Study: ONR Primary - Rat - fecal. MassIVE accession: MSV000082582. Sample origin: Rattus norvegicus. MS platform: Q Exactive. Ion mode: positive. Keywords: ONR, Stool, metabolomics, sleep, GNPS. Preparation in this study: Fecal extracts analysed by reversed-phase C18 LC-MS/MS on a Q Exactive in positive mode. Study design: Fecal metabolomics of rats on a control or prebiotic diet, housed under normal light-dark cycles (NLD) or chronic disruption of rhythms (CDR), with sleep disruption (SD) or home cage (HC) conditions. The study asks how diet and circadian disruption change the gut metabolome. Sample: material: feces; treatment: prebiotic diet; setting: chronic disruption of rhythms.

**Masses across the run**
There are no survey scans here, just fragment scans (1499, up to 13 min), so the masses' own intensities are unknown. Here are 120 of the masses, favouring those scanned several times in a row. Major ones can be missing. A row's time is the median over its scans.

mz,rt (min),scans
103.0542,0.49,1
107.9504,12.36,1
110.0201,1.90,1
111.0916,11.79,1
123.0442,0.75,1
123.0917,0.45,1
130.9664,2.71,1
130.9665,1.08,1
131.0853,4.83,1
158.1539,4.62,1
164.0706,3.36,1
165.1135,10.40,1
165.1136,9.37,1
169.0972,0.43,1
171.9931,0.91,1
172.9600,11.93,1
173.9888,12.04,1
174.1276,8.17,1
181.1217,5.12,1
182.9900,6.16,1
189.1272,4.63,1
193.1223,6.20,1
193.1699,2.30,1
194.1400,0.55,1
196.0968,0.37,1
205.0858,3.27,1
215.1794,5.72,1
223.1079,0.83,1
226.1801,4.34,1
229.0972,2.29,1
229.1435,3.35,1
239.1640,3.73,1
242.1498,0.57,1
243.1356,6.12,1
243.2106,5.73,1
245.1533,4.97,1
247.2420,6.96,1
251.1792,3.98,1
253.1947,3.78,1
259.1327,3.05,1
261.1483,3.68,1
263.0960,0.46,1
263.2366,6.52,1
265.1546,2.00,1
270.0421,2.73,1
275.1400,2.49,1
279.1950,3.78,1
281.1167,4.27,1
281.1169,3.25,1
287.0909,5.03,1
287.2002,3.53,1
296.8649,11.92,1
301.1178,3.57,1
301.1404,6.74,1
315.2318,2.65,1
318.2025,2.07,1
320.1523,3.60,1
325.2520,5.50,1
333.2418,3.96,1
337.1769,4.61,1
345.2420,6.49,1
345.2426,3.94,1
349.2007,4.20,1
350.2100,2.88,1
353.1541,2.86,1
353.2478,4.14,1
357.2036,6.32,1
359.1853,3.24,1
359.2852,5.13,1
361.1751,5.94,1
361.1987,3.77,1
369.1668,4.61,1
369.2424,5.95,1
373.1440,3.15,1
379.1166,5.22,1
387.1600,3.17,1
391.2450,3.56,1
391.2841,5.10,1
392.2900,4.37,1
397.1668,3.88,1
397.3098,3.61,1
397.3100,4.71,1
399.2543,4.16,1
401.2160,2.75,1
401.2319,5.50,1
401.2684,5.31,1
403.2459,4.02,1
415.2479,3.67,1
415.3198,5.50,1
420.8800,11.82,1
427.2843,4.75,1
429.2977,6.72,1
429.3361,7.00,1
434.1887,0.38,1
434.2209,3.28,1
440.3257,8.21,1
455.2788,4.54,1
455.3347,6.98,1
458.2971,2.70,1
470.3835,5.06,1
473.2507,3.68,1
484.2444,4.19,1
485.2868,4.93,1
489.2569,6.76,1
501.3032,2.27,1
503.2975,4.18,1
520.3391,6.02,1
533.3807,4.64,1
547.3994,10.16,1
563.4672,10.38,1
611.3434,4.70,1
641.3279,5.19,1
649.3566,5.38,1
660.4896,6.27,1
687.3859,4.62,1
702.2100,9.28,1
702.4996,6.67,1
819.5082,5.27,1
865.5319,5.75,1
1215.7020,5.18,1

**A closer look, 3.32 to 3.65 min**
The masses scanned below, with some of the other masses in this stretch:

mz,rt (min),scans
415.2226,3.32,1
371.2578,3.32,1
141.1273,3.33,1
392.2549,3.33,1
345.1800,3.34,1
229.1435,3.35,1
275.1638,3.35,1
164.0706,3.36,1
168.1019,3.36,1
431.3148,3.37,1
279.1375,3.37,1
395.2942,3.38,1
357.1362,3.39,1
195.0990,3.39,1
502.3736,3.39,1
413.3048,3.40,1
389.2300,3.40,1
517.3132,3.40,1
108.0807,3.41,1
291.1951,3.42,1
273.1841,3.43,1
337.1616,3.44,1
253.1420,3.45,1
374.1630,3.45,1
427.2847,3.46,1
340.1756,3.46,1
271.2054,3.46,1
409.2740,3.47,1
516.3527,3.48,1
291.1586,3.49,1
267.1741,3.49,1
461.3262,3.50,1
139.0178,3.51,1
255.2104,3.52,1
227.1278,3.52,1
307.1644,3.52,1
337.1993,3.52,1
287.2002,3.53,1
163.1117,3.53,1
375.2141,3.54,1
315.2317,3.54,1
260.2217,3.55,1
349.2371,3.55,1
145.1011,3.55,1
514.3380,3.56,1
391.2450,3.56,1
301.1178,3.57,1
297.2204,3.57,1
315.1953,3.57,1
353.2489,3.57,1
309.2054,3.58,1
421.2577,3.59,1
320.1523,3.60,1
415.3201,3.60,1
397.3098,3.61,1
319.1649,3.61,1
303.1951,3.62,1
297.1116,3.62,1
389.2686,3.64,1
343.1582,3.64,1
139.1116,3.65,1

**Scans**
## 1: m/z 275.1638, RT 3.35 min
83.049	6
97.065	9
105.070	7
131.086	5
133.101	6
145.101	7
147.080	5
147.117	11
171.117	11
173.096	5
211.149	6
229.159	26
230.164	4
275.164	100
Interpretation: Composition C17H23O3+; not identified further.
Assigned peaks:
  275.164 C17H23O3+ precursor
  229.159 C16H21O+ (loss of CH2O2)
  211.149 C16H19+ (loss of CH2O2 + H2O)
  173.096 C12H13O+
  171.117 C13H15+
  147.117 C11H15+
  147.080 C10H11O+
  145.101 C11H13+
  133.101 C10H13+
  131.086 C10H11+
  105.070 C8H9+
  97.065 C6H9O+
  83.049 C5H7O+

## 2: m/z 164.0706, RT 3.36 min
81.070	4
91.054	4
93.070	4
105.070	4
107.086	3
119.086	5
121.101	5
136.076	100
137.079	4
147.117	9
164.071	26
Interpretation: Composition C9H10NO2+; not identified further.
Possible structures for C9H11NO3 [M+H-H2O]+ (probability):
  Tyrosine, NC(Cc1ccc(O)cc1)C(=O)O 0.15
  2-(2-imino-6-oxocyclohexylidene)propanoic acid, CC(C(=O)O)=C1C(=N)CCCC1=O 0.05
  CC(=O)c1c(CO)cnc(C)c1O 0.04
  3-Hydroxyphenylalanine, NC(Cc1cccc(O)c1)C(=O)O 0.03
  none of these 0.73
Assigned peaks:
  164.071 C9H10NO2+ precursor
  136.076 C8H10NO+ (loss of CO)
  93.070 C7H9+ (loss of C2HNO2)

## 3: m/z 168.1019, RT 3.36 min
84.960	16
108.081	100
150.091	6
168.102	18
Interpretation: Likely formula C9H13NO2 ([M+H]+, ion C9H14NO2+).
Assigned peaks:
  168.102 C9H14NO2+ precursor
  150.091 C9H12NO+ (loss of H2O)
  108.081 C7H10N+ (loss of C2H4O2)

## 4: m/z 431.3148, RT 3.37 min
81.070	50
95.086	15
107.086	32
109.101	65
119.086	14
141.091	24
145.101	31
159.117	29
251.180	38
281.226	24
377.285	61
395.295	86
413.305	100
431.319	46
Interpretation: Composition C27H43O4+; not identified further. Likely class: Steroids and steroid derivatives.
Assigned peaks:
  431.319 C27H43O4+ precursor
  413.305 C27H41O3+ (loss of H2O)
  395.295 C27H39O2+ (loss of 2 H2O)
  377.285 C27H37O+ (loss of 3 H2O)
  281.226 C21H29+
  159.117 C12H15+
  145.101 C11H13+
  141.091 C8H13O2+
  119.086 C9H11+
  109.101 C8H13+
  107.086 C8H11+
  95.086 C7H11+
  81.070 C6H9+

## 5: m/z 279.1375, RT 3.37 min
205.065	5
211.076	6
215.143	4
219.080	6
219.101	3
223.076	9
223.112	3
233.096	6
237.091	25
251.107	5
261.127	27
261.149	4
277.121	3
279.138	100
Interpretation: Composition C19H19O2+; not identified further.
Assigned peaks:
  279.138 C19H19O2+ precursor
  261.127 C19H17O+ (loss of H2O)
  251.107 C17H15O2+ (loss of C2H4)
  237.091 C16H13O2+ (loss of C3H6)
  233.096 C17H13O+ (loss of C2H6O)
  223.112 C16H15O+ (loss of C3H4O)
  223.076 C15H11O2+ (loss of C4H8)
  219.080 C16H11O+ (loss of C3H8O)
  211.076 C14H11O2+ (loss of C5H8)
  205.065 C15H9O+ (loss of C4H10O)

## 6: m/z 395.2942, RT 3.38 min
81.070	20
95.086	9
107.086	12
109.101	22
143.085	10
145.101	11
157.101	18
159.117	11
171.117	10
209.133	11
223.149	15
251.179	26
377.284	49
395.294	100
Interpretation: Composition C27H39O2+; not identified further. Likely class: Steroids and steroid derivatives.
Assigned peaks:
  395.294 C27H39O2+ precursor
  377.284 C27H37O+ (loss of H2O)
  251.179 C19H23+
  223.149 C17H19+
  209.133 C16H17+
  171.117 C13H15+
  159.117 C12H15+
  157.101 C12H13+
  145.101 C11H13+
  143.085 C11H11+
  109.101 C8H13+
  107.086 C8H11+
  95.086 C7H11+
  81.070 C6H9+

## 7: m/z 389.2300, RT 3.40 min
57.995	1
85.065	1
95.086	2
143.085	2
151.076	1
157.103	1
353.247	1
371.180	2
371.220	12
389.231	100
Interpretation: Likely formula C21H34O5 ([M+Na]+, ion C21H34NaO5+).
Assigned peaks:
  389.231 C21H34NaO5+ precursor
  371.220 C21H32NaO4+ (loss of H2O)
  151.076 C9H11O2+
  143.085 C11H11+
  95.086 C7H11+
  85.065 C5H9O+

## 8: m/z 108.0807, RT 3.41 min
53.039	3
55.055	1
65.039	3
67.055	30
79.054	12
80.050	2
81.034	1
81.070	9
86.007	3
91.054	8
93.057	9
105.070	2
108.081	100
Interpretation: Composition C7H10N+; not identified further.
Assigned peaks:
  108.081 C7H10N+ precursor
  93.057 C6H7N+•
  91.054 C7H7+ (loss of NH3)
  81.070 C6H9+ (loss of HCN)
  80.050 C5H6N+ (loss of C2H4)
  79.054 C6H7+ (loss of CH3N)
  67.055 C5H7+ (loss of C2H3N)
  65.039 C5H5+ (loss of C2H5N)
  55.055 C4H7+ (loss of C3H3N)
  53.039 C4H5+ (loss of C3H5N)

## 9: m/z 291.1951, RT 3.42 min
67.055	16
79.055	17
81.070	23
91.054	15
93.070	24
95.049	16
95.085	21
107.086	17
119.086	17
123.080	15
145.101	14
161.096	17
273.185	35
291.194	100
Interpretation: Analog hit: FA 18:2;O3 | [M+H-2H2O]+ | delta -2.0157 | -H2. Ion formula C18H27O3+. The formula is firmer than the structure.
Assigned peaks:
  291.194 C18H27O3+ precursor
  273.185 C18H25O2+ (loss of H2O)
  161.096 C11H13O+
  145.101 C11H13+
  123.080 C8H11O+
  119.086 C9H11+
  107.086 C8H11+
  95.085 C7H11+
  95.049 C6H7O+
  93.070 C7H9+
  91.054 C7H7+
  81.070 C6H9+
  79.055 C6H7+
  67.055 C5H7+

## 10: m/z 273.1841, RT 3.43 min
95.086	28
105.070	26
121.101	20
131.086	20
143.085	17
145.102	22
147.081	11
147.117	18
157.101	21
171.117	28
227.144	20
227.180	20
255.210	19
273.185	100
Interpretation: Composition C18H25O2+; not identified further.
Assigned peaks:
  273.185 C18H25O2+ precursor
  227.180 C17H23+ (loss of CH2O2)
  227.144 C16H19O+ (loss of C2H6O)
  171.117 C13H15+
  157.101 C12H13+
  147.117 C11H15+
  147.081 C10H11O+
  145.102 C11H13+
  143.085 C11H11+
  131.086 C10H11+
  121.101 C9H13+
  105.070 C8H9+
  95.086 C7H11+

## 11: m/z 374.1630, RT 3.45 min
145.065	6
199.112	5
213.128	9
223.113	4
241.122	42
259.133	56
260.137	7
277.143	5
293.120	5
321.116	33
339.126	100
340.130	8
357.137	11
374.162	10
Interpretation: Composition C17H28NO6S+; not identified further.
Assigned peaks:
  374.162 C17H28NO6S+ precursor
  357.137 C17H25O6S+ (loss of NH3)
  339.126 C17H23O5S+ (loss of H2O + NH3)
  321.116 C17H21O4S+ (loss of 2 H2O + NH3)
  293.120 C16H21O3S+
  277.143 C16H21O4+
  259.133 C16H19O3+
  241.122 C16H17O2+
  223.113 C16H15O+
  213.128 C15H17O+
  199.112 C14H15O+
  145.065 C10H9O+

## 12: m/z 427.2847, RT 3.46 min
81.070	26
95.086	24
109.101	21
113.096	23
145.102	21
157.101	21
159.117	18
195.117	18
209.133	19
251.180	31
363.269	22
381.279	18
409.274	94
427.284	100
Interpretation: Composition C27H39O4+; not identified further. Likely class: Steroids and steroid derivatives.
Assigned peaks:
  427.284 C27H39O4+ precursor
  409.274 C27H37O3+ (loss of H2O)
  381.279 C26H37O2+ (loss of CH2O2)
  363.269 C26H35O+ (loss of CH2O2 + H2O)
  251.180 C19H23+
  209.133 C16H17+
  195.117 C15H15+
  159.117 C12H15+
  157.101 C12H13+
  145.102 C11H13+
  113.096 C7H13O+
  109.101 C8H13+
  95.086 C7H11+
  81.070 C6H9+

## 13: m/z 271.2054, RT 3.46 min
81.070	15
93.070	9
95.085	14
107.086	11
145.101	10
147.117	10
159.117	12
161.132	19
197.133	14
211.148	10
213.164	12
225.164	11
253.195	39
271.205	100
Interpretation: Composition C19H27O+; not identified further.
Assigned peaks:
  271.205 C19H27O+ precursor
  253.195 C19H25+ (loss of H2O)
  225.164 C17H21+ (loss of C2H6O)
  213.164 C16H21+ (loss of C3H6O)
  211.148 C16H19+ (loss of C3H8O)
  197.133 C15H17+ (loss of C4H10O)
  161.132 C12H17+
  159.117 C12H15+
  147.117 C11H15+
  145.101 C11H13+
  107.086 C8H11+
  95.085 C7H11+
  93.070 C7H9+
  81.070 C6H9+

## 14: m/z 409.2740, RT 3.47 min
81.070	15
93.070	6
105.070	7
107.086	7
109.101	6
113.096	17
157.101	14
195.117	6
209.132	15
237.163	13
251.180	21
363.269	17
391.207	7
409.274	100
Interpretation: Composition C27H37O3+; not identified further.
Assigned peaks:
  409.274 C27H37O3+ precursor
  363.269 C26H35O+ (loss of CH2O2)
  251.180 C19H23+
  237.163 C18H21+
  209.132 C16H17+
  195.117 C15H15+
  157.101 C12H13+
  113.096 C7H13O+
  109.101 C8H13+
  107.086 C8H11+
  105.070 C8H9+
  93.070 C7H9+
  81.070 C6H9+

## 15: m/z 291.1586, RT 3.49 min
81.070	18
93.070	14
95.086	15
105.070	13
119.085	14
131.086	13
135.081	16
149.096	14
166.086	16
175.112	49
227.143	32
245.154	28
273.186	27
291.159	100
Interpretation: Ion formula probably C17H23O4+.
Assigned peaks:
  291.159 C17H23O4+ precursor
  245.154 C16H21O2+ (loss of CH2O2)
  227.143 C16H19O+ (loss of CH2O2 + H2O)
  175.112 C12H15O+
  149.096 C10H13O+
  135.081 C9H11O+
  131.086 C10H11+
  119.085 C9H11+
  105.070 C8H9+
  95.086 C7H11+
  93.070 C7H9+
  81.070 C6H9+

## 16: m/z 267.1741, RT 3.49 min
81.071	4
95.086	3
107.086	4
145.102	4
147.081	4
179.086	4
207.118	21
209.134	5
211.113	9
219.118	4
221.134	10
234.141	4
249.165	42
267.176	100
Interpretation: Composition C19H23O+; not identified further.
Assigned peaks:
  267.176 C19H23O+ precursor
  249.165 C19H21+ (loss of H2O)
  221.134 C17H17+ (loss of C2H6O)
  219.118 C17H15+
  211.113 C15H15O+ (loss of C4H8)
  209.134 C16H17+ (loss of C3H6O)
  207.118 C16H15+ (loss of C3H8O)
  179.086 C14H11+ (loss of C5H12O)
  147.081 C10H11O+
  145.102 C11H13+
  107.086 C8H11+
  95.086 C7H11+
  81.071 C6H9+

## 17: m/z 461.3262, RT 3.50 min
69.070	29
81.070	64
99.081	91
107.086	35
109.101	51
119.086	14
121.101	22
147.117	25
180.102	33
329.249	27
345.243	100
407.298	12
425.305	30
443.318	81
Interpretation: Composition C28H45O5+; not identified further. Likely class: Steroids and steroid derivatives.
Assigned peaks:
  425.305 C28H41O3+ (loss of 2 H2O)
  345.243 C22H33O3+
  329.249 C22H33O2+
  147.117 C11H15+
  121.101 C9H13+
  119.086 C9H11+
  109.101 C8H13+
  107.086 C8H11+
  99.081 C6H11O+
  81.070 C6H9+
  69.070 C5H9+

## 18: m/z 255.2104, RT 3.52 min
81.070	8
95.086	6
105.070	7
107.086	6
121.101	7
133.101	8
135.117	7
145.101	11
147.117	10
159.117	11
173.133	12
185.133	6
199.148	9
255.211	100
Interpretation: Composition C19H27+; not identified further. Likely class: Steroids and steroid derivatives.
Assigned peaks:
  255.211 C19H27+ precursor
  199.148 C15H19+ (loss of C4H8)
  185.133 C14H17+ (loss of C5H10)
  173.133 C13H17+ (loss of C6H10)
  159.117 C12H15+ (loss of C7H12)
  147.117 C11H15+
  145.101 C11H13+
  135.117 C10H15+
  133.101 C10H13+
  121.101 C9H13+
  107.086 C8H11+
  105.070 C8H9+
  95.086 C7H11+
  81.070 C6H9+

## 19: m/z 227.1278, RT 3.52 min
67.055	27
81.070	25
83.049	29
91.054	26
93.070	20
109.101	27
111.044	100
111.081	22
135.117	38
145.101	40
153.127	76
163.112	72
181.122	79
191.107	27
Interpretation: Likely formula C12H18O4 ([M+H]+, ion C12H19O4+).
Assigned peaks:
  191.107 C12H15O2+ (loss of 2 H2O)
  181.122 C11H17O2+ (loss of CH2O2)
  163.112 C11H15O+ (loss of CH2O2 + H2O)
  153.127 C10H17O+ (loss of C2H2O3)
  145.101 C11H13+
  135.117 C10H15+ (loss of C2H4O4)
  111.081 C7H11O+
  111.044 C6H7O2+
  109.101 C8H13+
  93.070 C7H9+
  91.054 C7H7+
  83.049 C5H7O+
  81.070 C6H9+
  67.055 C5H7+

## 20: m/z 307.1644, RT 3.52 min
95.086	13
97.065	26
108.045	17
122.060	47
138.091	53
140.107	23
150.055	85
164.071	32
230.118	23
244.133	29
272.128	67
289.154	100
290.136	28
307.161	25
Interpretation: Composition C16H23N2O4+; not identified further.
Assigned peaks:
  289.154 C16H21N2O3+ (loss of H2O)
  272.128 C16H18NO3+ (loss of H2O + NH3)
  244.133 C15H18NO2+ (loss of CH5NO2)
  230.118 C14H16NO2+ (loss of C2H7NO2)
  164.071 C9H10NO2+
  150.055 C8H8NO2+
  140.107 C8H14NO+
  138.091 C8H12NO+
  122.060 C7H8NO+
  108.045 C6H6NO+
  97.065 C6H9O+
  95.086 C7H11+

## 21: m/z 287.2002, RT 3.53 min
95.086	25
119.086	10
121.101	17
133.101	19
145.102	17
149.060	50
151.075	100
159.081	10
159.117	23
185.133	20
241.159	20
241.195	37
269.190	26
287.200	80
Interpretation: Composition C19H27O2+; not identified further.
Assigned peaks:
  287.200 C19H27O2+ precursor
  269.190 C19H25O+ (loss of H2O)
  241.195 C18H25+ (loss of CH2O2)
  241.159 C17H21O+ (loss of C2H6O)
  185.133 C14H17+
  159.117 C12H15+
  159.081 C11H11O+
  151.075 C9H11O2+
  149.060 C9H9O2+
  145.102 C11H13+
  133.101 C10H13+
  121.101 C9H13+
  119.086 C9H11+
  95.086 C7H11+

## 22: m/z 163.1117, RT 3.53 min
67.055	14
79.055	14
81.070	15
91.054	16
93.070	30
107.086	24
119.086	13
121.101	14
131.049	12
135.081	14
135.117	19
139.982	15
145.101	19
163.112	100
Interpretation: Composition C11H15O+; not identified further.
Assigned peaks:
  163.112 C11H15O+ precursor
  145.101 C11H13+ (loss of H2O)
  135.117 C10H15+ (loss of CO)
  135.081 C9H11O+ (loss of C2H4)
  121.101 C9H13+ (loss of C2H2O)
  119.086 C9H11+ (loss of C2H4O)
  107.086 C8H11+ (loss of C3H4O)
  93.070 C7H9+ (loss of C4H6O)
  91.054 C7H7+ (loss of C4H8O)
  81.070 C6H9+ (loss of C5H6O)
  79.055 C6H7+ (loss of C5H8O)
  67.055 C5H7+ (loss of C6H8O)

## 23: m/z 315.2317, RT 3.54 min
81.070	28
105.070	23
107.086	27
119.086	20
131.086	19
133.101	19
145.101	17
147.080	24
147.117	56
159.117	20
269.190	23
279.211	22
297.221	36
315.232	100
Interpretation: Composition C21H31O2+; not identified further. Likely class: Steroids and steroid derivatives.
Assigned peaks:
  315.232 C21H31O2+ precursor
  297.221 C21H29O+ (loss of H2O)
  279.211 C21H27+ (loss of 2 H2O)
  269.190 C19H25O+ (loss of C2H6O)
  159.117 C12H15+
  147.117 C11H15+
  147.080 C10H11O+
  145.101 C11H13+
  133.101 C10H13+
  131.086 C10H11+
  119.086 C9H11+
  107.086 C8H11+
  105.070 C8H9+
  81.070 C6H9+

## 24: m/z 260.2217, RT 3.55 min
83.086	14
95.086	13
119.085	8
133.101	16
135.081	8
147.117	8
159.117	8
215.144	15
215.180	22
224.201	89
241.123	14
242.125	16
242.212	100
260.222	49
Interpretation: Likely formula C14H29NO3 ([M+H]+, ion C14H30NO3+).
Assigned peaks:
  260.222 C14H30NO3+ precursor
  242.212 C14H28NO2+ (loss of H2O)
  224.201 C14H26NO+ (loss of 2 H2O)
  147.117 C11H15+
  135.081 C9H11O+
  133.101 C10H13+
  119.085 C9H11+
  95.086 C7H11+
  83.086 C6H11+

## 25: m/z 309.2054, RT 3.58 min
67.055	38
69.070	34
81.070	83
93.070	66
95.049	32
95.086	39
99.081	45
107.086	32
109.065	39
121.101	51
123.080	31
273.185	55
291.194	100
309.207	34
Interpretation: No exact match. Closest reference: FA 18:2;O3 ([M+H-2H2O]+ 293.2111), shifted by +15.9949 (+O). Ion formula C18H29O4+. Most simply an extra oxygen (hydroxylated or oxidized form), position undetermined. Treat the relationship as a lead only.
Assigned peaks:
  309.207 C18H29O4+ precursor
  291.194 C18H27O3+ (loss of H2O)
  273.185 C18H25O2+ (loss of 2 H2O)
  123.080 C8H11O+
  121.101 C9H13+
  109.065 C7H9O+
  107.086 C8H11+
  99.081 C6H11O+
  95.086 C7H11+
  95.049 C6H7O+
  93.070 C7H9+
  81.070 C6H9+
  69.070 C5H9+
  67.055 C5H7+

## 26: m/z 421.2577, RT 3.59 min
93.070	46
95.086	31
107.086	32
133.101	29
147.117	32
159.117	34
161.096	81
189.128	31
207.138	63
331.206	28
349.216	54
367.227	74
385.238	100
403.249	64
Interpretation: Precursor loses H2O to 403.249, 2 H2O to 385.238, 3 H2O to 367.227. Fragments with one fitting formula: 159.117 C12H15+, 147.117 C11H15+, 133.101 C10H13+, 107.086 C8H11+, 95.086 C7H11+, 93.070 C7H9+.

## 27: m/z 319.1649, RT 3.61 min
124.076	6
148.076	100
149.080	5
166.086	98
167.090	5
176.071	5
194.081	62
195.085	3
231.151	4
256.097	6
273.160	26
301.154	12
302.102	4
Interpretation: Likely formula C17H22N2O4 ([M+H]+, ion C17H23N2O4+).
Assigned peaks:
  301.154 C17H21N2O3+ (loss of H2O)
  273.160 C16H21N2O2+ (loss of CH2O2)
  256.097 C15H14NO3+
  194.081 C10H12NO3+
  176.071 C10H10NO2+
  166.086 C9H12NO2+
  148.076 C9H10NO+
  124.076 C7H10NO+

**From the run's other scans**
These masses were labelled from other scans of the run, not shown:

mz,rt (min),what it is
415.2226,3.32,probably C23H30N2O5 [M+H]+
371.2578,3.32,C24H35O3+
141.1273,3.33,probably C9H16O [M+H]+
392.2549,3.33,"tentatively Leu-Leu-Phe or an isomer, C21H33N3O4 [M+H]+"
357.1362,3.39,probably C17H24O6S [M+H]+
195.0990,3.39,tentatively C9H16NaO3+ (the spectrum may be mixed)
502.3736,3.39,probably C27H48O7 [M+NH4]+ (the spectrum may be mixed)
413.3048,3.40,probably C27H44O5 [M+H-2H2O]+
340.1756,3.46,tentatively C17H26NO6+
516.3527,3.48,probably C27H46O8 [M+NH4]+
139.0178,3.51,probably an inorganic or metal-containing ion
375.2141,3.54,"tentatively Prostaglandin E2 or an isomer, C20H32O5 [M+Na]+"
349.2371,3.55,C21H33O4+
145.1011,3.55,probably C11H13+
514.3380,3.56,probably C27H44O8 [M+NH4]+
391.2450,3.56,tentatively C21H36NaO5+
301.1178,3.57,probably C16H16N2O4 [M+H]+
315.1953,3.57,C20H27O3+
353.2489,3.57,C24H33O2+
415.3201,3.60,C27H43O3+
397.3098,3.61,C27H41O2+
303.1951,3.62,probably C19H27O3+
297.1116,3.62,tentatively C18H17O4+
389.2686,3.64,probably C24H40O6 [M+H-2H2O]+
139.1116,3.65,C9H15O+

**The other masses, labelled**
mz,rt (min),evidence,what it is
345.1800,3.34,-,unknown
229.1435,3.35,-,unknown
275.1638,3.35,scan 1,C17H23O3+
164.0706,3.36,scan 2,C9H10NO2+
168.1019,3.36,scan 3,probably C9H13NO2 [M+H]+
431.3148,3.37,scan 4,C27H43O4+
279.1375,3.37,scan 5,C19H19O2+
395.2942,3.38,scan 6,C27H39O2+
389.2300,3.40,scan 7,probably C21H34O5 [M+Na]+
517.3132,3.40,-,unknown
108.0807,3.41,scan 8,C7H10N+
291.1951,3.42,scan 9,C18H27O3+
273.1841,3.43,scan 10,C18H25O2+
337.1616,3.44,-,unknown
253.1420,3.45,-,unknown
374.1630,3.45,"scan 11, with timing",probably [M+NH4]+ of the molecule that gives 357.1362 (C17H24O6S)
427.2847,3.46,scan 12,C27H39O4+
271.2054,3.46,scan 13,C19H27O+
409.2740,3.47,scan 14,C27H37O3+
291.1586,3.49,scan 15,tentatively C17H23O4+
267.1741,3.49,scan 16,C19H23O+
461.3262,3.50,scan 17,C28H45O5+
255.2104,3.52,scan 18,C19H27+
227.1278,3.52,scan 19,probably C12H18O4 [M+H]+
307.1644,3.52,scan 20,C16H23N2O4+
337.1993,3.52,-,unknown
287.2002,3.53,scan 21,C19H27O2+
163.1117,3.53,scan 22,C11H15O+
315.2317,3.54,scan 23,C21H31O2+
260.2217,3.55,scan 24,probably C14H29NO3 [M+H]+
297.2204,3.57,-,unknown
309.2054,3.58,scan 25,C18H29O4+
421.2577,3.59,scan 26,unknown
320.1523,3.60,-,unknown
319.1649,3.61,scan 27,probably C17H22N2O4 [M+H]+
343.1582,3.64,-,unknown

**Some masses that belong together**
- At 3.39 min, 2 masses probably come from one molecule, C17H24O6S: 357.1362 [M+H]+ and 374.1630 [M+NH4]+.